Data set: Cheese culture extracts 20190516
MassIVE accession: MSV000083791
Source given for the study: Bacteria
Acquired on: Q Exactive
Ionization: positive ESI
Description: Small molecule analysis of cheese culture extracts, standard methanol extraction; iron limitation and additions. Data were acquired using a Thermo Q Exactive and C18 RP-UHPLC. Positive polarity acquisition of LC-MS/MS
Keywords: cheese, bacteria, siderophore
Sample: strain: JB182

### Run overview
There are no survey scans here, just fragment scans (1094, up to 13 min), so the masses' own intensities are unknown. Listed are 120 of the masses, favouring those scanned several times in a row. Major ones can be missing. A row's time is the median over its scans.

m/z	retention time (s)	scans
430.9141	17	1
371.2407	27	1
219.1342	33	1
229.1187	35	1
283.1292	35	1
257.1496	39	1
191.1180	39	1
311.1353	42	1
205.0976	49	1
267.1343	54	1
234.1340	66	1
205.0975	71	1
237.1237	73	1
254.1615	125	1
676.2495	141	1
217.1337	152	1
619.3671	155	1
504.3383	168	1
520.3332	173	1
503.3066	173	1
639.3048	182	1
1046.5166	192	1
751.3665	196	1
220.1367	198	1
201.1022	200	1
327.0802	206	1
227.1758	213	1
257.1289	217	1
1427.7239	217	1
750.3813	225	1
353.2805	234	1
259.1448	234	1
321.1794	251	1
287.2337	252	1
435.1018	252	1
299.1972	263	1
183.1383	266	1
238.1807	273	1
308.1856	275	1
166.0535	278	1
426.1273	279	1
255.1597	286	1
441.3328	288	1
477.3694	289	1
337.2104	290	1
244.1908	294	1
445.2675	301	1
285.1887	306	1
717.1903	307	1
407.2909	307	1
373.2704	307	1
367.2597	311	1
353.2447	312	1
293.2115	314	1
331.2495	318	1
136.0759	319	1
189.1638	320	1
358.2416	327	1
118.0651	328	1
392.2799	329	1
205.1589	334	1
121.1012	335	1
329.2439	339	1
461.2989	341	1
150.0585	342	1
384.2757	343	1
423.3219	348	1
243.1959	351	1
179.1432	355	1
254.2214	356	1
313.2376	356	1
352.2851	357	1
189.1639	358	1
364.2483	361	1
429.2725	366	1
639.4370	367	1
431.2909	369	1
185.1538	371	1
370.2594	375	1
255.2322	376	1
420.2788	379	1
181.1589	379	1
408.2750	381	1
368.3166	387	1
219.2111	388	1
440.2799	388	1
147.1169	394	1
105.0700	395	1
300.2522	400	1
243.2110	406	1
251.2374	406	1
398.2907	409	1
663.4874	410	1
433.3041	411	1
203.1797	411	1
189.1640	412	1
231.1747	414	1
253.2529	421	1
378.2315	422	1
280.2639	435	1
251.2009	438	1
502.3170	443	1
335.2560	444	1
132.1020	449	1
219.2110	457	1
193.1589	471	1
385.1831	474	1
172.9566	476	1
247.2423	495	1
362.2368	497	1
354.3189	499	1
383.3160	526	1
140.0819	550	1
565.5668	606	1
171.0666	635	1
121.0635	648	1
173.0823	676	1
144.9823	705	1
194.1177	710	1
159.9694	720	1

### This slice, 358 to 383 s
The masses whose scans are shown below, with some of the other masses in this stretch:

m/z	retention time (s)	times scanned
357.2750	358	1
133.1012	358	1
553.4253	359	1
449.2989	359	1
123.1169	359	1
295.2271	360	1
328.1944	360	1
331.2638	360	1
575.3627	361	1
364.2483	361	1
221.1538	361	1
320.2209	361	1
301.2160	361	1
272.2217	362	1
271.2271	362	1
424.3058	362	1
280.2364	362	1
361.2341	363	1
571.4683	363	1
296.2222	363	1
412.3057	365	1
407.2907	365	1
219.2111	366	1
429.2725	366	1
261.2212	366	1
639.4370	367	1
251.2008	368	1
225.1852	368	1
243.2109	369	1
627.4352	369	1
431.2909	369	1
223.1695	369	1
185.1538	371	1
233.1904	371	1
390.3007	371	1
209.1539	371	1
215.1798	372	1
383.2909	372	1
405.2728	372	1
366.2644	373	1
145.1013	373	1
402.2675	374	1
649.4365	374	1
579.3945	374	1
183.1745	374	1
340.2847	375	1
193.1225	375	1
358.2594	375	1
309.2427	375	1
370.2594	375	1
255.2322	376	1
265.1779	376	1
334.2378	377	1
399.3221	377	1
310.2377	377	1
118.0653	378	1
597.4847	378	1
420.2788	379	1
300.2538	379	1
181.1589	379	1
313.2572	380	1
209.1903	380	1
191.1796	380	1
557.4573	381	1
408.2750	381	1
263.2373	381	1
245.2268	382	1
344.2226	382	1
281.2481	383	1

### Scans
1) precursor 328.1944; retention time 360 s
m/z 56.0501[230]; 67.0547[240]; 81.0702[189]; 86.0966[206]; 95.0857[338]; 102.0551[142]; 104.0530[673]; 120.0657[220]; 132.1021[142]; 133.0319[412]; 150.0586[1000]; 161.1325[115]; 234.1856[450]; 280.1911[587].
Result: Ion C17H30NO3S+, likely [M+H]+ of C17H29NO3S; structure open. (p = 0.95).
Peak formulas, by exact mass: 280.1911 C16H26NO3+ loss of CH4S | 234.1856 C15H24NO+ loss of C2H6O2S | 161.1325 C12H17+ | 150.0586 C5H12NO2S+ | 133.0319 C5H9O2S+ | 132.1021 C6H14NO2+ | 120.0657 C4H10NO3+ | 104.0530 C4H10NS+ | 102.0551 C4H8NO2+ | 95.0857 C7H11+ | 86.0966 C5H12N+ | 81.0702 C6H9+ | 67.0547 C5H7+ | 56.0501 C3H6N+

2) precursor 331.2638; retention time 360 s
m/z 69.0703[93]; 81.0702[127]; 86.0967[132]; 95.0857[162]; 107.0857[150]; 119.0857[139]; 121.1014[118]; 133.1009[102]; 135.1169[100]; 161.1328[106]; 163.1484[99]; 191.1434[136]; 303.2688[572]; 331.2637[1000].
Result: The ion is best explained as C22H35O2+.
Peak formulas, by exact mass: 331.2637 C22H35O2+ precursor | 303.2688 C21H35O+ loss of CO | 191.1434 C13H19O+ | 163.1484 C12H19+ | 161.1328 C12H17+ | 135.1169 C10H15+ | 133.1009 C10H13+ | 121.1014 C9H13+ | 119.0857 C9H11+ | 107.0857 C8H11+ | 95.0857 C7H11+ | 81.0702 C6H9+ | 69.0703 C5H9+

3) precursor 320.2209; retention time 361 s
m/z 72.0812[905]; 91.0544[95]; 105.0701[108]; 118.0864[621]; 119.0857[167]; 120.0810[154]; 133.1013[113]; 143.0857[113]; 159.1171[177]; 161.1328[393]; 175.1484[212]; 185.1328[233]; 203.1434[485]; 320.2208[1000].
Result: Best ion formula, uncertain: C19H30NO3+. (p = 0.72).
Peak formulas, by exact mass: 320.2208 C19H30NO3+ precursor | 203.1434 C14H19O+ | 185.1328 C14H17+ | 175.1484 C13H19+ | 161.1328 C12H17+ | 159.1171 C12H15+ | 143.0857 C11H11+ | 133.1013 C10H13+ | 120.0810 C8H10N+ | 119.0857 C9H11+ | 118.0864 C5H12NO2+ | 105.0701 C8H9+ | 91.0544 C7H7+ | 72.0812 C4H10N+

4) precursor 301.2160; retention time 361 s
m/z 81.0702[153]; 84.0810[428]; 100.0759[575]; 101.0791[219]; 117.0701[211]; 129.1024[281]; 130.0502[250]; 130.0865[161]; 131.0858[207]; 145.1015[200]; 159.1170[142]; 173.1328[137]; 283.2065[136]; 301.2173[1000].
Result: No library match. No confident formula. Losses from the precursor: H2O to 283.2065. Low-mass fragments fit 173.1328 C13H17+, 159.1170 C12H15+, 145.1015 C11H13+, 131.0858 C10H11+, 117.0701 C9H9+, 100.0759 C5H10NO+, 84.0810 C5H10N+, 81.0702 C6H9+. Possible markers: 84.0810 (lysine or pipecolate immonium).

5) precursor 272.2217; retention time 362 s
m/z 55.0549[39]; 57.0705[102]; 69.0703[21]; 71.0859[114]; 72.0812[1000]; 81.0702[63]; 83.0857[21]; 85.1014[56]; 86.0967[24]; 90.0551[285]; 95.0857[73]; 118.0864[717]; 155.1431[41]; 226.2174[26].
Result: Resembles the [M+H]+ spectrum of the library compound (CCCCCCCCCCCCCC(=O)NC(CCC)C(=O)O, m/z 328.2846); the precursor differs by -C4H8. That gives C15H29NO3 ([M+H]+). Suggests C4H8 fewer (shorter chain).
Peak formulas, by exact mass: 226.2174 C14H28NO+ loss of CH2O2 | 155.1431 C10H19O+ | 118.0864 C5H12NO2+ | 95.0857 C7H11+ | 90.0551 C3H8NO2+ | 86.0967 C5H12N+ | 85.1014 C6H13+ | 83.0857 C6H11+ | 81.0702 C6H9+ | 72.0812 C4H10N+ | 71.0859 C5H11+ | 69.0703 C5H9+ | 57.0705 C4H9+ | 55.0549 C4H7+

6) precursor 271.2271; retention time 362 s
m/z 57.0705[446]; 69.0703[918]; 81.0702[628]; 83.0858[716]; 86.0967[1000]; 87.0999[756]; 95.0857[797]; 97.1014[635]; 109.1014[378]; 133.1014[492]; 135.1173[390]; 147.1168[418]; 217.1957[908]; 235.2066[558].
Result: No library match. No confident formula. Losses from the precursor: 2 H2O to 235.2066, 3 H2O to 217.1957. Low-mass fragments fit 109.1014 C8H13+, 97.1014 C7H13+, 95.0857 C7H11+, 83.0858 C6H11+, 81.0702 C6H9+, 69.0703 C5H9+.

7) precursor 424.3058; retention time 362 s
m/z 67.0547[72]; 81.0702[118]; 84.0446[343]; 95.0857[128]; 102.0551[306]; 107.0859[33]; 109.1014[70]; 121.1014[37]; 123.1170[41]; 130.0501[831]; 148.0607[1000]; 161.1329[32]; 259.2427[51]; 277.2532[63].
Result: [M+H]+ of FA 19:2 amide of glutamic acid, C24H41NO5; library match, given at the level the spectrum supports. The chain is known only by its carbons and double bonds.
Peak formulas, by exact mass: 277.2532 C19H33O+ | 259.2427 C19H31+ | 161.1329 C12H17+ | 148.0607 C5H10NO4+ | 130.0501 C5H8NO3+ | 123.1170 C9H15+ | 121.1014 C9H13+ | 109.1014 C8H13+ | 107.0859 C8H11+ | 102.0551 C4H8NO2+ | 95.0857 C7H11+ | 84.0446 C4H6NO+ | 81.0702 C6H9+ | 67.0547 C5H7+

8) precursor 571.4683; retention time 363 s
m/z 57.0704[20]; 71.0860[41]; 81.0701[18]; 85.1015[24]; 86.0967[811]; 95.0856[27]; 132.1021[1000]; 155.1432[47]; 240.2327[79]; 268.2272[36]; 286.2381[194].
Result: Ion formula C32H63N2O6+; adduct and structure open. (p = 1.00).
Peak formulas, by exact mass: 286.2381 C16H32NO3+ | 240.2327 C15H30NO+ | 155.1432 C10H19O+ | 132.1021 C6H14NO2+ | 86.0967 C5H12N+ | 71.0860 C5H11+

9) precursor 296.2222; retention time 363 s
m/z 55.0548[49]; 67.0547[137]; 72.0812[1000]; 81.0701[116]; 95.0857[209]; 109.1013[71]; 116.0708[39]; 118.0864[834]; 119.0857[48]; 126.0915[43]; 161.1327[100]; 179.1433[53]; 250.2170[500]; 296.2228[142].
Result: Ion formula C17H30NO3+; adduct and structure open. (p = 0.99).
Peak formulas, by exact mass: 296.2228 C17H30NO3+ precursor | 250.2170 C16H28NO+ loss of CH2O2 | 179.1433 C12H19O+ | 161.1327 C12H17+ | 126.0915 C7H12NO+ | 119.0857 C9H11+ | 118.0864 C5H12NO2+ | 109.1013 C8H13+ | 95.0857 C7H11+ | 81.0701 C6H9+ | 72.0812 C4H10N+ | 67.0547 C5H7+ | 55.0548 C4H7+

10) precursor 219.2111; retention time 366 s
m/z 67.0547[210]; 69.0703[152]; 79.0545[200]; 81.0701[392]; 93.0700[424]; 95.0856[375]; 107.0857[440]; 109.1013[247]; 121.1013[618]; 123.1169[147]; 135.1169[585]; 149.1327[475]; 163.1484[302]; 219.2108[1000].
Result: Ion formula C16H27+; adduct and structure open. (p = 1.00).
Peak formulas, by exact mass: 219.2108 C16H27+ precursor | 163.1484 C12H19+ loss of C4H8 | 149.1327 C11H17+ loss of C5H10 | 135.1169 C10H15+ loss of C6H12 | 123.1169 C9H15+ loss of C7H12 | 121.1013 C9H13+ loss of C7H14 | 109.1013 C8H13+ | 107.0857 C8H11+ | 95.0856 C7H11+ | 93.0700 C7H9+ | 81.0701 C6H9+ | 79.0545 C6H7+ | 69.0703 C5H9+ | 67.0547 C5H7+

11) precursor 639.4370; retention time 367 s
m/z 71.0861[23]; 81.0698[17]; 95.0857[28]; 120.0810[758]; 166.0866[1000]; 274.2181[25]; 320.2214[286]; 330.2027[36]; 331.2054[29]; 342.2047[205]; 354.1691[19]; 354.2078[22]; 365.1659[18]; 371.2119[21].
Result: Ion formula C38H59N2O6+; adduct and structure open. (p = 0.97).
Peak formulas, by exact mass: 342.2047 C18H30O6+• | 166.0866 C9H12NO2+ | 120.0810 C8H10N+

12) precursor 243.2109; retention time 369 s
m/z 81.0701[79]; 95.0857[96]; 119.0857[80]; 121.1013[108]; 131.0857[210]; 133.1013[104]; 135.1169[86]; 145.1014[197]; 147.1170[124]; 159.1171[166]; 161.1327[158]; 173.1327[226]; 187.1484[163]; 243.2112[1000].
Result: Ion formula C18H27+; adduct and structure open. (p = 1.00).
Peak formulas, by exact mass: 243.2112 C18H27+ precursor | 187.1484 C14H19+ loss of C4H8 | 173.1327 C13H17+ loss of C5H10 | 161.1327 C12H17+ loss of C6H10 | 159.1171 C12H15+ loss of C6H12 | 147.1170 C11H15+ loss of C7H12 | 145.1014 C11H13+ loss of C7H14 | 135.1169 C10H15+ | 133.1013 C10H13+ | 131.0857 C10H11+ | 121.1013 C9H13+ | 119.0857 C9H11+ | 95.0857 C7H11+ | 81.0701 C6H9+

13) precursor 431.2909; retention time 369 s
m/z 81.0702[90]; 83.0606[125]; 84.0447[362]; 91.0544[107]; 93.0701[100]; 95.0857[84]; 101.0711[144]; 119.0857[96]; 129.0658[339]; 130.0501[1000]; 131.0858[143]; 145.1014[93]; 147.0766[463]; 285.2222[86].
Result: Ion C25H39N2O4+, likely [M+H]+ of C25H38N2O4; structure open. (p = 0.98).
Peak formulas, by exact mass: 285.2222 C20H29O+ | 147.0766 C5H11N2O3+ | 145.1014 C11H13+ | 131.0858 C10H11+ | 130.0501 C5H8NO3+ | 129.0658 C5H9N2O2+ | 119.0857 C9H11+ | 101.0711 C4H9N2O+ | 95.0857 C7H11+ | 93.0701 C7H9+ | 91.0544 C7H7+ | 84.0447 C4H6NO+ | 83.0606 C4H7N2+ | 81.0702 C6H9+

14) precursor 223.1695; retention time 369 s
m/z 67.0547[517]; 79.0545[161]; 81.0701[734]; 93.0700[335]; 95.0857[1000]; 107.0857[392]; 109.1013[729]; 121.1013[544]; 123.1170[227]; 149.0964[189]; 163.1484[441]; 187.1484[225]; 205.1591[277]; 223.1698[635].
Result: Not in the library, but it fragments like FA 20:3 offset by -84.0939 = -C6H12. Formula C14H22O2, [M+H]+. Suggests C6H12 fewer (shorter chain). The link is tentative.
Peak formulas, by exact mass: 223.1698 C14H23O2+ precursor | 205.1591 C14H21O+ loss of H2O | 187.1484 C14H19+ loss of 2 H2O | 163.1484 C12H19+ loss of C2H4O2 | 149.0964 C10H13O+ loss of C4H10O | 123.1170 C9H15+ | 121.1013 C9H13+ | 109.1013 C8H13+ | 107.0857 C8H11+ | 95.0857 C7H11+ | 93.0700 C7H9+ | 81.0701 C6H9+ | 79.0545 C6H7+ | 67.0547 C5H7+

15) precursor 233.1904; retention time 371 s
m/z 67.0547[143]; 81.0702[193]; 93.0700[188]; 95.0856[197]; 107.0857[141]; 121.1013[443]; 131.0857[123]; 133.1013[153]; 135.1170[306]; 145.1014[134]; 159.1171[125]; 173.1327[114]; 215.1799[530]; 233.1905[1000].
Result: Ion formula C16H25O+; adduct and structure open. (p = 1.00).
Peak formulas, by exact mass: 233.1905 C16H25O+ precursor | 215.1799 C16H23+ loss of H2O | 173.1327 C13H17+ loss of C3H8O | 159.1171 C12H15+ loss of C4H10O | 145.1014 C11H13+ loss of C5H12O | 135.1170 C10H15+ loss of C6H10O | 133.1013 C10H13+ | 131.0857 C10H11+ | 121.1013 C9H13+ | 107.0857 C8H11+ | 95.0856 C7H11+ | 93.0700 C7H9+ | 81.0702 C6H9+ | 67.0547 C5H7+

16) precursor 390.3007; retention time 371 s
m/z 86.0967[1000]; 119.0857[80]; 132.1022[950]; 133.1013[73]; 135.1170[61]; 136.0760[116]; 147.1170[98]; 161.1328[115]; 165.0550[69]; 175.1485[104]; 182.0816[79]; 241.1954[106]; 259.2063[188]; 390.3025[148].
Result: Lipid FA 18:4 amide of leucine (C24H39NO3, [M+H]+), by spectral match. Double-bond position and branching are not determined.
Peak formulas, by exact mass: 390.3025 C24H40NO3+ precursor | 259.2063 C18H27O+ | 241.1954 C18H25+ | 182.0816 C9H12NO3+ | 175.1485 C13H19+ | 165.0550 C9H9O3+ | 161.1328 C12H17+ | 147.1170 C11H15+ | 136.0760 C8H10NO+ | 135.1170 C10H15+ | 133.1013 C10H13+ | 132.1022 C6H14NO2+ | 119.0857 C9H11+ | 86.0967 C5H12N+

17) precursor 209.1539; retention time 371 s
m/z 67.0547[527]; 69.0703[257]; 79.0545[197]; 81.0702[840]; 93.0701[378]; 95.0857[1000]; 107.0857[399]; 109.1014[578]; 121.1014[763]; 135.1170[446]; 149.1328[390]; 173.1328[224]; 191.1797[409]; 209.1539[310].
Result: Ion formula C13H21O2+; adduct and structure open. (p = 1.00).
Peak formulas, by exact mass: 209.1539 C13H21O2+ precursor | 173.1328 C13H17+ loss of 2 H2O | 149.1328 C11H17+ loss of C2H4O2 | 135.1170 C10H15+ loss of C3H6O2 | 121.1014 C9H13+ loss of C4H8O2 | 109.1014 C8H13+ | 107.0857 C8H11+ | 95.0857 C7H11+ | 93.0701 C7H9+ | 81.0702 C6H9+ | 79.0545 C6H7+ | 69.0703 C5H9+ | 67.0547 C5H7+

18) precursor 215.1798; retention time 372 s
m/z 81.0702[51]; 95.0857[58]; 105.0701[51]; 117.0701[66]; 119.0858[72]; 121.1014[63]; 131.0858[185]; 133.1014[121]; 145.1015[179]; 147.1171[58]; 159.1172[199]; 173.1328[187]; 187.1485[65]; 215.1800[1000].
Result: Ion formula C16H23+; adduct and structure open. (p = 1.00).
Peak formulas, by exact mass: 215.1800 C16H23+ precursor | 187.1485 C14H19+ loss of C2H4 | 173.1328 C13H17+ loss of C3H6 | 159.1172 C12H15+ loss of C4H8 | 147.1171 C11H15+ loss of C5H8 | 145.1015 C11H13+ loss of C5H10 | 133.1014 C10H13+ loss of C6H10 | 131.0858 C10H11+ loss of C6H12 | 121.1014 C9H13+ loss of C7H10 | 119.0858 C9H11+ loss of C7H12 | 117.0701 C9H9+ loss of C7H14 | 105.0701 C8H9+ | 95.0857 C7H11+ | 81.0702 C6H9+

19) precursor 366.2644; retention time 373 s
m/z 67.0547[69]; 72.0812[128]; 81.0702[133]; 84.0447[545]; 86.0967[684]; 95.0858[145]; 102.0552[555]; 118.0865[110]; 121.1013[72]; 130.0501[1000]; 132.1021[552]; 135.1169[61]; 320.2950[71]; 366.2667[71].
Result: Probably FA 16:1 amide of glutamic acid, C21H37NO5, as [M+H-H2O]+. (p = 0.78).
Peak formulas, by exact mass: 366.2667 C21H36NO4+ precursor | 135.1169 C10H15+ | 132.1021 C6H14NO2+ | 130.0501 C5H8NO3+ | 121.1013 C9H13+ | 118.0865 C5H12NO2+ | 102.0552 C4H8NO2+ | 95.0858 C7H11+ | 86.0967 C5H12N+ | 84.0447 C4H6NO+ | 81.0702 C6H9+ | 72.0812 C4H10N+ | 67.0547 C5H7+

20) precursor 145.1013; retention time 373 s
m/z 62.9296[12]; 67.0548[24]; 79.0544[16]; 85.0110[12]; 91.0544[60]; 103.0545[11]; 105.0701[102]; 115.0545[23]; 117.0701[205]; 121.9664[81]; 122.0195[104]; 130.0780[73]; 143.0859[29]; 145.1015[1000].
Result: Ion formula C11H13+; adduct and structure open. (p = 1.00).
Possible structures for C11H14O [M+H-H2O]+ (probability): 4-methyl-1,2,3,4-tetrahydronaphthalen-1-ol, CC1CCC(O)c2ccccc21: 4% | 1-methyl-3,4-dihydro-2H-naphthalen-1-ol, CC1(O)CCCc2ccccc21: 4% | 2,2-dimethyl-1,3-dihydroinden-1-ol, CC1(C)Cc2ccccc2C1O: 3% | not listed: 89%
Peak formulas, by exact mass: 145.1015 C11H13+ precursor | 130.0780 C10H10+• | 117.0701 C9H9+ loss of C2H4 | 115.0545 C9H7+ loss of C2H6 | 105.0701 C8H9+ loss of C3H4 | 103.0545 C8H7+ loss of C3H6 | 91.0544 C7H7+ loss of C4H6 | 79.0544 C6H7+ loss of C5H6 | 67.0548 C5H7+ loss of C6H6

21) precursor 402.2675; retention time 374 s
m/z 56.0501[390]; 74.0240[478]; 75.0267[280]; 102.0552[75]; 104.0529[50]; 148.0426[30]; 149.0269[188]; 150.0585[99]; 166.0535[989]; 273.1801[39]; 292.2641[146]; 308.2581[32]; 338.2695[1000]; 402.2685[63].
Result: Ion C21H40NO4S+, likely [M+H]+ of C21H39NO4S; structure open. (p = 0.96). Likely class: Carboxylic acids and derivatives.
Peak formulas, by exact mass: 402.2685 C21H40NO4S+ precursor | 338.2695 C20H36NO3+ loss of CH4OS | 292.2641 C19H34NO+ | 166.0535 C5H12NO3S+ | 150.0585 C5H12NO2S+ | 149.0269 C5H9O3S+ | 104.0529 C4H10NS+ | 102.0552 C4H8NO2+ | 75.0267 C3H7S+ | 74.0240 C2H4NO2+ | 56.0501 C3H6N+

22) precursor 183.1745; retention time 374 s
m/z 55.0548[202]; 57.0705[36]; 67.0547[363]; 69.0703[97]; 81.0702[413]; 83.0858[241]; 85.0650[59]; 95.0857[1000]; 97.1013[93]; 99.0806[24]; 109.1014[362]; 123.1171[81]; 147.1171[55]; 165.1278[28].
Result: Ion C12H23O+, likely [M+H]+ of C12H22O; structure open. (p = 0.93).
Peak formulas, by exact mass: 123.1171 C9H15+ loss of C3H8O | 109.1014 C8H13+ loss of C4H10O | 97.1013 C7H13+ loss of C5H10O | 95.0857 C7H11+ loss of C5H12O | 85.0650 C5H9O+ loss of C7H14 | 83.0858 C6H11+ | 81.0702 C6H9+ | 69.0703 C5H9+ | 67.0547 C5H7+ | 55.0548 C4H7+

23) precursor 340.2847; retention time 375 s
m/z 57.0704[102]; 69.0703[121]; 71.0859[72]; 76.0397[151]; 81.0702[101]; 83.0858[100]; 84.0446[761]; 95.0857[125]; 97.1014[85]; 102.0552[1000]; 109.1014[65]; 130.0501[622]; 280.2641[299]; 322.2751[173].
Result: Ion formula C20H38NO3+; adduct and structure open. (p = 0.99).
Peak formulas, by exact mass: 322.2751 C20H36NO2+ loss of H2O | 280.2641 C18H34NO+ loss of C2H4O2 | 130.0501 C5H8NO3+ | 109.1014 C8H13+ | 102.0552 C4H8NO2+ | 97.1014 C7H13+ | 95.0857 C7H11+ | 84.0446 C4H6NO+ | 83.0858 C6H11+ | 81.0702 C6H9+ | 76.0397 C2H6NO2+ | 71.0859 C5H11+ | 69.0703 C5H9+ | 57.0704 C4H9+

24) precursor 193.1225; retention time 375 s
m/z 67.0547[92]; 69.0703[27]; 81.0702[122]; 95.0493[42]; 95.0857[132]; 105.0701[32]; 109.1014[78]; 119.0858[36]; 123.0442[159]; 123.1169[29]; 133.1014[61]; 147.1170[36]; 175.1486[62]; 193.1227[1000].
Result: Ion formula C12H17O2+; adduct and structure open. (p = 1.00).
Peak formulas, by exact mass: 193.1227 C12H17O2+ precursor | 147.1170 C11H15+ loss of CH2O2 | 133.1014 C10H13+ loss of C2H4O2 | 123.1169 C9H15+ loss of C3H2O2 | 123.0442 C7H7O2+ loss of C5H10 | 119.0858 C9H11+ loss of C3H6O2 | 109.1014 C8H13+ loss of C4H4O2 | 105.0701 C8H9+ loss of C4H8O2 | 95.0857 C7H11+ loss of C5H6O2 | 95.0493 C6H7O+ loss of C6H10O | 81.0702 C6H9+ | 69.0703 C5H9+ | 67.0547 C5H7+

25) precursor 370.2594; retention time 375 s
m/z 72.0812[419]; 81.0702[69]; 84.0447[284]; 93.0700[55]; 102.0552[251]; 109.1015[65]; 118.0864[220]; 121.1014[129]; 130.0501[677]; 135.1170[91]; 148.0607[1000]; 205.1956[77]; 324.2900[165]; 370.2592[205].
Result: Ion C20H36NO5+, likely [M+H]+ of C20H35NO5; structure open. (p = 0.92). Likely class: Carboxylic acids and derivatives.
Peak formulas, by exact mass: 370.2592 C20H36NO5+ precursor | 205.1956 C15H25+ | 148.0607 C5H10NO4+ | 135.1170 C10H15+ | 130.0501 C5H8NO3+ | 121.1014 C9H13+ | 118.0864 C5H12NO2+ | 109.1015 C8H13+ | 102.0552 C4H8NO2+ | 93.0700 C7H9+ | 84.0447 C4H6NO+ | 81.0702 C6H9+ | 72.0812 C4H10N+

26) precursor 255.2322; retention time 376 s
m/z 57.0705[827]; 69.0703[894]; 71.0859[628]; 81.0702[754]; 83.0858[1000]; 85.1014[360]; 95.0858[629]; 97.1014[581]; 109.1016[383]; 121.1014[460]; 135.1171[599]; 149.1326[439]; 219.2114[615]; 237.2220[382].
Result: Ion formula C16H31O2+; adduct and structure open. (p = 1.00).
Peak formulas, by exact mass: 237.2220 C16H29O+ loss of H2O | 219.2114 C16H27+ loss of 2 H2O | 135.1171 C10H15+ | 121.1014 C9H13+ | 109.1016 C8H13+ | 97.1014 C7H13+ | 95.0858 C7H11+ | 85.1014 C6H13+ | 83.0858 C6H11+ | 81.0702 C6H9+ | 71.0859 C5H11+ | 69.0703 C5H9+ | 57.0705 C4H9+

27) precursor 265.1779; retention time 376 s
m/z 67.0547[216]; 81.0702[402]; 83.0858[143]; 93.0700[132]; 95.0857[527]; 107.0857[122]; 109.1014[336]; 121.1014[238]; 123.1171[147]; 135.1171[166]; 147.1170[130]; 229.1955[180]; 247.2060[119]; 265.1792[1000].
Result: Ion formula C14H26NaO3+; adduct and structure open. This ion alone may not settle the call. (p = 0.95).
Peak formulas, by exact mass: 265.1792 C14H26NaO3+ precursor | 147.1170 C11H15+ | 135.1171 C10H15+ | 123.1171 C9H15+ | 121.1014 C9H13+ | 109.1014 C8H13+ | 107.0857 C8H11+ | 95.0857 C7H11+ | 93.0700 C7H9+ | 83.0858 C6H11+ | 81.0702 C6H9+ | 67.0547 C5H7+

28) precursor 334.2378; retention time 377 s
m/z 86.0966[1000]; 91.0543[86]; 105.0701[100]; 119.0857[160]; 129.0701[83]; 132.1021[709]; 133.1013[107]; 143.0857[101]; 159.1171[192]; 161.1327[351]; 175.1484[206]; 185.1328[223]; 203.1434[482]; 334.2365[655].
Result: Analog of FA 14:3 amide of leucine; mass difference -2.0157, -H2. That gives C20H31NO3 ([M+H]+). Treat the relationship as a lead only.
Peak formulas, by exact mass: 334.2365 C20H32NO3+ precursor | 203.1434 C14H19O+ | 185.1328 C14H17+ | 175.1484 C13H19+ | 161.1327 C12H17+ | 159.1171 C12H15+ | 143.0857 C11H11+ | 133.1013 C10H13+ | 132.1021 C6H14NO2+ | 129.0701 C10H9+ | 119.0857 C9H11+ | 105.0701 C8H9+ | 91.0543 C7H7+ | 86.0966 C5H12N+

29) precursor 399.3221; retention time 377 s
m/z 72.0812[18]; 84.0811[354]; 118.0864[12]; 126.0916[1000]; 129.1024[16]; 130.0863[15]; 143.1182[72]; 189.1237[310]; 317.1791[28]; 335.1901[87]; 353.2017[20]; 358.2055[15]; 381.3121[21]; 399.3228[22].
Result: Ion C22H43N2O4+, likely [M+H]+ of C22H42N2O4; structure open. (p = 0.98).
Possible structures for C22H42N2O4 [M+H]+ (probability): CCCCCCCCCCCCCC(=O)NCCCCC(NC(C)=O)C(=O)O (in silico): 9% | CCCCCCCCCCCCCC(=O)NC(CCCCNC(C)=O)C(=O)O (in silico): 8% | not listed: 83%
Peak formulas, by exact mass: 399.3228 C22H43N2O4+ precursor | 189.1237 C8H17N2O3+ | 143.1182 C7H15N2O+ | 126.0916 C7H12NO+ | 84.0811 C5H10N+

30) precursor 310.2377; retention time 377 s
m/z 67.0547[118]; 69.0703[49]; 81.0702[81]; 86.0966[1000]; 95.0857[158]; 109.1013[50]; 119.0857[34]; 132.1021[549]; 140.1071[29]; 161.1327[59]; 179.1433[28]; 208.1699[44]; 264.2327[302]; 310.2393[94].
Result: Ion formula C18H32NO3+; adduct and structure open. (p = 1.00).
Peak formulas, by exact mass: 310.2393 C18H32NO3+ precursor | 264.2327 C17H30NO+ loss of CH2O2 | 208.1699 C13H22NO+ | 161.1327 C12H17+ | 132.1021 C6H14NO2+ | 109.1013 C8H13+ | 95.0857 C7H11+ | 86.0966 C5H12N+ | 81.0702 C6H9+ | 69.0703 C5H9+ | 67.0547 C5H7+

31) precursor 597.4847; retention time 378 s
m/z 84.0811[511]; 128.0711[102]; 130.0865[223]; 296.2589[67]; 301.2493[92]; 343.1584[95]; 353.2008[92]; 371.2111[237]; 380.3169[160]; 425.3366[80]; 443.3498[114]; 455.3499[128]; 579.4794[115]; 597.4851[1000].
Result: Ion C34H65N2O6+, likely [M+H]+ of C34H64N2O6; structure open. (p = 0.87).
Possible structures for C34H64N2O6 [M+H]+ (probability): CCCCCCCCCC(=O)NCCCCC(NC(=O)CCCCCCCCCCCCCCCCC(=O)O)C(=O)O (in silico): 10% | CCCCCCCCCC(=O)NC(CCCCNC(=O)CCCCCCCCCCCCCCCCC(=O)O)C(=O)O (in silico): 8% | not listed: 82%
Peak formulas, by exact mass: 597.4851 C34H65N2O6+ precursor | 455.3499 C25H47N2O5+ | 443.3498 C24H47N2O5+ | 380.3169 C23H42NO3+ | 301.2493 C16H33N2O3+ | 296.2589 C18H34NO2+ | 130.0865 C6H12NO2+ | 128.0711 C6H10NO2+ | 84.0811 C5H10N+

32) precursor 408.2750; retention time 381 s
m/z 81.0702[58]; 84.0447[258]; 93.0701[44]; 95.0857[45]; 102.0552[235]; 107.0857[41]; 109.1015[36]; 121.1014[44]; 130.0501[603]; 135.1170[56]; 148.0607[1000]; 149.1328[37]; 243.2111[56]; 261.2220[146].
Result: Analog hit: FA 18:3 amide of threonine | [M+H]+ | delta +27.9949 | +CO. That gives C23H37NO5 ([M+H]+).
Peak formulas, by exact mass: 261.2220 C18H29O+ | 243.2111 C18H27+ | 149.1328 C11H17+ | 148.0607 C5H10NO4+ | 135.1170 C10H15+ | 130.0501 C5H8NO3+ | 121.1014 C9H13+ | 109.1015 C8H13+ | 107.0857 C8H11+ | 102.0552 C4H8NO2+ | 95.0857 C7H11+ | 93.0701 C7H9+ | 84.0447 C4H6NO+ | 81.0702 C6H9+

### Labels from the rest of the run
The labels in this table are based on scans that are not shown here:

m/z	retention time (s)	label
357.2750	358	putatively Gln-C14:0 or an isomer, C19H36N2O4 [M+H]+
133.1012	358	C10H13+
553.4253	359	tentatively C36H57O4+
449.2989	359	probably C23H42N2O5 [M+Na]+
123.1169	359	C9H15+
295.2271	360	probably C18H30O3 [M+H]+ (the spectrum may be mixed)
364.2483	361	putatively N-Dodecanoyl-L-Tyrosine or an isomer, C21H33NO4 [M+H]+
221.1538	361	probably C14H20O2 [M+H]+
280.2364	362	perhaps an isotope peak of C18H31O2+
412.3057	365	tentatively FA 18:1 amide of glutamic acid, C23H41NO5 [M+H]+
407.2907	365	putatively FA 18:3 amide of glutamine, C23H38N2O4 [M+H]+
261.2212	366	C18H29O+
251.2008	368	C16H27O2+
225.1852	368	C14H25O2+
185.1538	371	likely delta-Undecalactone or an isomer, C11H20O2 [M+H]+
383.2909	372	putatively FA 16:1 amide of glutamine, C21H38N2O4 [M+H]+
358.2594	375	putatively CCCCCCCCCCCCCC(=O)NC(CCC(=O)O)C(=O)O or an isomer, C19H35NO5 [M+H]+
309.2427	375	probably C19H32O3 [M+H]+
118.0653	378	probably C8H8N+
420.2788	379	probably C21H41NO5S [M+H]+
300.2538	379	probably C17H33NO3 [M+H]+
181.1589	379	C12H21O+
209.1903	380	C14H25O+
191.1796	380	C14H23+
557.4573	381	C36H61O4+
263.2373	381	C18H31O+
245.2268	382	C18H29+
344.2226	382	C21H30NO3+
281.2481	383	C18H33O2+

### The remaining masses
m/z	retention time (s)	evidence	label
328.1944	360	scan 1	probably C17H29NO3S [M+H]+
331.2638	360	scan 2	C22H35O2+
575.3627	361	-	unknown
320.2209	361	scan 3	tentatively C19H30NO3+
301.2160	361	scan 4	unknown
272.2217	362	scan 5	probably C15H29NO3 [M+H]+
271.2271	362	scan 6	unknown
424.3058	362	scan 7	putatively FA 19:2 amide of glutamic acid, C24H41NO5 [M+H]+
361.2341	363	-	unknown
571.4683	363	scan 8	C32H63N2O6+
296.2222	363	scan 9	C17H30NO3+
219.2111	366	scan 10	C16H27+
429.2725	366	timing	probably [M+Na]+ of the molecule that gives 407.2907 (putatively FA 18:3 amide of glutamine)
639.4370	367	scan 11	C38H59N2O6+
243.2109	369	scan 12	C18H27+
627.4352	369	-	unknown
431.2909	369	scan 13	probably C25H38N2O4 [M+H]+
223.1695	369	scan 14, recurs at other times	probably C14H22O2 [M+H]+ (perhaps background, or a peak's tail)
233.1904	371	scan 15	C16H25O+
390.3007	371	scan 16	putatively FA 18:4 amide of leucine, C24H39NO3 [M+H]+
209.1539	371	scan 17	C13H21O2+
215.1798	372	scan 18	C16H23+
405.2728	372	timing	probably [M+Na]+ of the molecule that gives 383.2909 (putatively FA 16:1 amide of glutamine)
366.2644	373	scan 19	likely FA 16:1 amide of glutamic acid, C21H37NO5 [M+H-H2O]+
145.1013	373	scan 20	C11H13+
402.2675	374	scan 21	probably C21H39NO4S [M+H]+
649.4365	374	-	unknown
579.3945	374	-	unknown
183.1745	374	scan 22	probably C12H22O [M+H]+
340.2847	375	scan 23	C20H38NO3+
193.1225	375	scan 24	C12H17O2+
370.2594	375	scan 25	probably C20H35NO5 [M+H]+
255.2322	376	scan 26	C16H31O2+
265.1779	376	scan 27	probably C14H26NaO3+
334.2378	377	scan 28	probably C20H31NO3 [M+H]+
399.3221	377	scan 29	probably C22H42N2O4 [M+H]+
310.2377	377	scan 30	C18H32NO3+
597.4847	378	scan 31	probably C34H64N2O6 [M+H]+
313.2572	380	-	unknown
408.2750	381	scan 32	probably C23H37NO5 [M+H]+

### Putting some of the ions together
- At 365 s, 2 masses probably come from one molecule, putatively FA 18:3 amide of glutamine (C23H38N2O4): 407.2907 [M+H]+ and 429.2725 [M+Na]+.
- At 372 s, 2 masses probably come from one molecule, putatively FA 16:1 amide of glutamine (C21H38N2O4): 383.2909 [M+H]+ and 405.2728 [M+Na]+.